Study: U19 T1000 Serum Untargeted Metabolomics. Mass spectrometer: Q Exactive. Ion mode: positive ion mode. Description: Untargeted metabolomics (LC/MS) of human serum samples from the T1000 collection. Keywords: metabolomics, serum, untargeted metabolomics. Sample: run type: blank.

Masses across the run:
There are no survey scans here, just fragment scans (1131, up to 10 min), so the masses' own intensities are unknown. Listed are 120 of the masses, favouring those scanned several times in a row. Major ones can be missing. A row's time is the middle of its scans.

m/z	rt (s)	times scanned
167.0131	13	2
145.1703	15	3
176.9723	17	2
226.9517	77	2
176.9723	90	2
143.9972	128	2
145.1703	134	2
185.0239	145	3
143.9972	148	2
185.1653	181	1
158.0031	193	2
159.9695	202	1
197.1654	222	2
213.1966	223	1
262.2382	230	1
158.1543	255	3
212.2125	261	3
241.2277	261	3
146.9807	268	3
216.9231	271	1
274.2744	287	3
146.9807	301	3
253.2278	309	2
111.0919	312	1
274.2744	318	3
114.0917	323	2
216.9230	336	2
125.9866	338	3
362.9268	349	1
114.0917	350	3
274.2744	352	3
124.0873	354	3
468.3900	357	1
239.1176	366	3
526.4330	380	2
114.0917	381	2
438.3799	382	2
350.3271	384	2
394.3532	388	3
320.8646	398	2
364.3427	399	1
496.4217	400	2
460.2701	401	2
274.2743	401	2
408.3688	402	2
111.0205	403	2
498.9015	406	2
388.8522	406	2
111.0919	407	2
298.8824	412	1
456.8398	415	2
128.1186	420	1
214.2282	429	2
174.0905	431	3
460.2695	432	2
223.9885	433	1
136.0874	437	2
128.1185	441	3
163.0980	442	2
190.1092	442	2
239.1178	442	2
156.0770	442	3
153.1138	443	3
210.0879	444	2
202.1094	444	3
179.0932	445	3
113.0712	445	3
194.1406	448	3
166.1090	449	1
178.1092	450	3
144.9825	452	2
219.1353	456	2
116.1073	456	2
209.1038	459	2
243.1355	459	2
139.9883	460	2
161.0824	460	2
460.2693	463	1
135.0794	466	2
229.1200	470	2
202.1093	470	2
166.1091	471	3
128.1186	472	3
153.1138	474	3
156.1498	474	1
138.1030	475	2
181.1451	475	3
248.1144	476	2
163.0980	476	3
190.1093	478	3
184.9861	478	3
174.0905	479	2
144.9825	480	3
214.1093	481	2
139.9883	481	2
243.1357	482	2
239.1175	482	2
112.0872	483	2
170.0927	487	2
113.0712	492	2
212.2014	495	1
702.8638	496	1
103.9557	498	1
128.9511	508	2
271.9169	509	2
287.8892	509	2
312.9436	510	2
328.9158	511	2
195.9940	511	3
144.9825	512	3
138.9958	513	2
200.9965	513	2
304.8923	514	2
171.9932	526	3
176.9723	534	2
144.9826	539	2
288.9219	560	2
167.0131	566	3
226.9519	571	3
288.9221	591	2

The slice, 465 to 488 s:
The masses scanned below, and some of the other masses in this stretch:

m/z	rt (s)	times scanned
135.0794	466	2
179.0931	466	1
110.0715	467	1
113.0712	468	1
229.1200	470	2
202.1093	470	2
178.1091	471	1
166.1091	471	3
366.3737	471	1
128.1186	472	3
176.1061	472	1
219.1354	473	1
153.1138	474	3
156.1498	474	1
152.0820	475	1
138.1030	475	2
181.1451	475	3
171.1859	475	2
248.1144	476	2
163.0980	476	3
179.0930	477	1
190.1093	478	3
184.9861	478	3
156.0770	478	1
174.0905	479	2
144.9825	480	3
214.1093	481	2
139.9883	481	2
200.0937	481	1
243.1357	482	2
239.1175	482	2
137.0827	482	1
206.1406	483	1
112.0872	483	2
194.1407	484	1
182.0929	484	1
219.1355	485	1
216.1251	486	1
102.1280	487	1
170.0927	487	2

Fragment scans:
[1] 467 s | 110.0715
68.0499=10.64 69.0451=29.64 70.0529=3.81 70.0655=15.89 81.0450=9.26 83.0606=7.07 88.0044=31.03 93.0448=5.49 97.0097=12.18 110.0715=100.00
The ion is C5H8N3+. Confidence 1.00.
Assigned peaks: 68.0499 C4H6N+ (loss of CH2N2) | 69.0451 C3H5N2+ (loss of C2H3N) | 70.0655 C4H8N+ (loss of CN2) | 81.0450 C4H5N2+ (loss of CH3N) | 83.0606 C4H7N2+ (loss of HCN) | 93.0448 C5H5N2+ (loss of NH3) | 110.0715 C5H8N3+ precursor

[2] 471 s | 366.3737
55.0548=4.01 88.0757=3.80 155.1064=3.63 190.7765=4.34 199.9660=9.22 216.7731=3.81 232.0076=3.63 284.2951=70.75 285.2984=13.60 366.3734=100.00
Tentative composition C24H48NO+. A better scan would help confirm this. Confidence 0.88.
Assigned peaks: 55.0548 C4H7+ | 88.0757 C4H10NO+ | 284.2951 C18H38NO+ (loss of C6H10) | 366.3734 C24H48NO+ precursor
Structure candidates for C24H47NO [M+H]+, most likely first: N-cyclohexyloctadecanamide, CCCCCCCCCCCCCCCCCC(=O)NC1CCCCC1 0.13 | N-cyclohexyl-7-ethyl-2-pentylundecanamide, CCCCCC(CCCCC(CC)CCCC)C(=O)NC1CCCCC1 0.03 | N-(3-ethylcyclobutyl)octadecanamide, CCCCCCCCCCCCCCCCCC(=O)NC1CC(CC)C1 0.03 | something else 0.81

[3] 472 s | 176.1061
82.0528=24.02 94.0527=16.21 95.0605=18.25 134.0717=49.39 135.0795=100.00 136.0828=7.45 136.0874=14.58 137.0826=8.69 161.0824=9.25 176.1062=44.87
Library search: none. No formula scored well. Fragments with one fitting formula: 161.0824 C8H9N4+, 137.0826 C6H9N4+, 136.0874 C7H10N3+, 134.0717 C7H8N3+.

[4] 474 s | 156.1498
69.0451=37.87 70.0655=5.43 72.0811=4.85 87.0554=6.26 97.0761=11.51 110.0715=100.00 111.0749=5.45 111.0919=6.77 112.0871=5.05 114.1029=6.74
Ion C8H18N3+, likely [M+H]+ of C8H17N3; structure open. Some main peaks are unassigned, so the spectrum may be mixed.

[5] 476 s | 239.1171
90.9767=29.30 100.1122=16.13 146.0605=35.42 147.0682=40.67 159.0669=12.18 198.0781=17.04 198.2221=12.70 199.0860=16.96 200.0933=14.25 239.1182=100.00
Tentative composition C15H15N2O+. A better scan would help confirm this.

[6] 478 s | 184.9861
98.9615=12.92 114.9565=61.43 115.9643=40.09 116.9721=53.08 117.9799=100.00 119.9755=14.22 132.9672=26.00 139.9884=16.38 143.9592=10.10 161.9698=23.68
Likely inorganic or metal-containing ion. A better scan would help confirm this. Confidence 0.78.

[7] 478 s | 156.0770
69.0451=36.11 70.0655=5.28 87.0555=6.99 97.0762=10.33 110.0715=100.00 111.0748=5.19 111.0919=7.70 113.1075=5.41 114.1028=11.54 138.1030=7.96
Tentatively histidine, NC(Cc1c[nH]cn1)C(=O)O (C6H9N3O2, [M+H]+). Confidence 0.63.
Assigned peaks: 69.0451 C3H5N2+ (loss of C3H5NO2) | 70.0655 C4H8N+ (loss of C2H2N2O2) | 87.0555 C3H7N2O+ (loss of C3H3NO) | 97.0762 C5H9N2+ (loss of CHNO2) | 110.0715 C5H8N3+ (loss of CH2O2)
Structure candidates for C6H9N3O2 [M+H]+, most likely first: histidine, NC(Cc1c[nH]cn1)C(=O)O 0.63 | something else 0.37

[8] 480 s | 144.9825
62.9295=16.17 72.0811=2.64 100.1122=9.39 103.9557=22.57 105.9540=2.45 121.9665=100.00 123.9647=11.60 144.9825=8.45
Likely inorganic or metal-containing ion. Confidence 0.80.

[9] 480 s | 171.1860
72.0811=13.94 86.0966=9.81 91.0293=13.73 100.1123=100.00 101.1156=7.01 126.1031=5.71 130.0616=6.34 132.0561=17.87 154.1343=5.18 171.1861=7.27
Ion C10H23N2+, likely [M+H]+ of C10H22N2; structure open. Confidence 0.80.
Assigned peaks: 72.0811 C4H10N+ (loss of C6H13N) | 86.0966 C5H12N+ (loss of C5H11N) | 100.1123 C6H14N+ (loss of C4H9N) | 171.1861 C10H23N2+ precursor

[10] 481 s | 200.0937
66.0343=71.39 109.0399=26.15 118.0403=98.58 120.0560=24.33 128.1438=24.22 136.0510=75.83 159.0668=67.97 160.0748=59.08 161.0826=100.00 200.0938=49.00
Tentative composition C10H10N5+. The call may need more than this one scan. Confidence 0.78.
Assigned peaks: 66.0343 C4H4N+ | 118.0403 C6H4N3+ (loss of C4H6N2) | 120.0560 C6H6N3+ (loss of C4H4N2) | 159.0668 C8H7N4+ (loss of C2H3N) | 160.0748 C8H8N4+• | 161.0826 C8H9N4+ (loss of C2HN) | 200.0938 C10H10N5+ precursor

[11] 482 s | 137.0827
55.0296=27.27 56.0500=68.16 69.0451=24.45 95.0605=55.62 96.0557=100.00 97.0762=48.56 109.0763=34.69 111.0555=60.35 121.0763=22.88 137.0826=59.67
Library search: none. No formula scored well. Fragments with one fitting formula: 109.0763 C6H9N2+, 96.0557 C4H6N3+, 95.0605 C5H7N2+, 69.0451 C3H5N2+, 56.0500 C3H6N+, 55.0296 C2H3N2+.

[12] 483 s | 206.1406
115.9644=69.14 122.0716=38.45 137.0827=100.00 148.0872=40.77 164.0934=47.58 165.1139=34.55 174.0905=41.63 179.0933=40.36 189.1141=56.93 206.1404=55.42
Tentative composition C10H16N5+. Confidence 0.68.
Assigned peaks: 122.0716 C6H8N3+ (loss of C4H8N2) | 137.0827 C6H9N4+ (loss of C4H7N) | 148.0872 C8H10N3+ (loss of C2H6N2) | 164.0934 C7H10N5+ (loss of C3H6) | 165.1139 C8H13N4+ (loss of C2H3N) | 174.0905 C9H10N4+• | 189.1141 C10H13N4+ (loss of NH3) | 206.1404 C10H16N5+ precursor

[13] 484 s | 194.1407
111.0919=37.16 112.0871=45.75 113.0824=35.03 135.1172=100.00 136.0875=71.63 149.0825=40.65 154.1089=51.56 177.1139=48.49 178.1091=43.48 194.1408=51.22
Tentative composition C9H16N5+. Confidence 0.57.
Assigned peaks: 111.0919 C6H11N2+ (loss of C3H5N3) | 112.0871 C5H10N3+ (loss of C4H6N2) | 113.0824 C4H9N4+ (loss of C5H7N) | 136.0875 C7H10N3+ (loss of C2H6N2) | 149.0825 C7H9N4+ (loss of C2H7N) | 154.1089 C6H12N5+ (loss of C3H4) | 178.1091 C8H12N5+ (loss of CH4) | 194.1408 C9H16N5+ precursor

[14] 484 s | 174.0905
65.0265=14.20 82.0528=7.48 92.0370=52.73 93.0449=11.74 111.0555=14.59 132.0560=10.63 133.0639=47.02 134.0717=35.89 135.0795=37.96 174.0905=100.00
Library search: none. No formula scored well. Fragments with one fitting formula: 134.0717 C7H8N3+, 132.0560 C7H6N3+.

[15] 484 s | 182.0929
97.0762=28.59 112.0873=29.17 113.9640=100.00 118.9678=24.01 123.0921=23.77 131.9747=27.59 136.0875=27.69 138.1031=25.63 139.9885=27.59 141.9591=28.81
Tentative composition C8H12N3O2+. The call may need more than this one scan.

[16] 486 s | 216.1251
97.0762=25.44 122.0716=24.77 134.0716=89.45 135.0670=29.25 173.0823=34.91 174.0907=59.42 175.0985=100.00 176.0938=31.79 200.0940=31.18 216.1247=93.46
The ion is C11H14N5+. A better scan would help confirm this. Confidence 0.91.
Assigned peaks: 97.0762 C5H9N2+ | 122.0716 C6H8N3+ (loss of C5H6N2) | 134.0716 C7H8N3+ (loss of C4H6N2) | 135.0670 C6H7N4+ (loss of C5H7N) | 173.0823 C9H9N4+ (loss of C2H5N) | 174.0907 C9H10N4+• | 175.0985 C9H11N4+ (loss of C2H3N) | 176.0938 C8H10N5+ (loss of C3H4) | 200.0940 C10H10N5+ (loss of CH4) | 216.1247 C11H14N5+ precursor

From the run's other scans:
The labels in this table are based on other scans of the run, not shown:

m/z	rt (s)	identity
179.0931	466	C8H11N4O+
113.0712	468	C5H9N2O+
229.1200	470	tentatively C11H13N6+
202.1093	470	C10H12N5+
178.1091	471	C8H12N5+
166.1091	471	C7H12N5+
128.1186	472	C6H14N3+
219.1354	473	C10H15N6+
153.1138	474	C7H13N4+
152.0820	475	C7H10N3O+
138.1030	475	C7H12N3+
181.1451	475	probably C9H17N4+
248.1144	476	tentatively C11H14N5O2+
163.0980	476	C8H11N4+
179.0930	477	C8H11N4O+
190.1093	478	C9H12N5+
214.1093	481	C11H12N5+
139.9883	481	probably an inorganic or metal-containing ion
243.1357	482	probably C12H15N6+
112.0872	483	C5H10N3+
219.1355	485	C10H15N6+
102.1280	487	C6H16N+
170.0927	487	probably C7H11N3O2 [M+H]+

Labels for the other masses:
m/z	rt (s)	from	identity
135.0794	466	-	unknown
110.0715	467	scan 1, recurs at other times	C5H8N3+ (perhaps background, or a peak's tail)
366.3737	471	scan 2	tentatively C24H48NO+
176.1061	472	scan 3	unknown
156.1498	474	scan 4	probably C8H17N3 [M+H]+ (the spectrum may be mixed)
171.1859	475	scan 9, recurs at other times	probably C10H22N2 [M+H]+ (perhaps background, or a peak's tail)
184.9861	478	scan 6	probably an inorganic or metal-containing ion
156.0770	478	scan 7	tentatively histidine, C6H9N3O2 [M+H]+
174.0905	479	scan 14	unknown
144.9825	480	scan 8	probably an inorganic or metal-containing ion
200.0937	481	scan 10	tentatively C10H10N5+
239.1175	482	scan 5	tentatively C15H15N2O+
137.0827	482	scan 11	unknown
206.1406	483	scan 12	tentatively C10H16N5+
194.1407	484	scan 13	tentatively C9H16N5+
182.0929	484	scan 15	tentatively C8H12N3O2+
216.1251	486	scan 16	probably C11H14N5+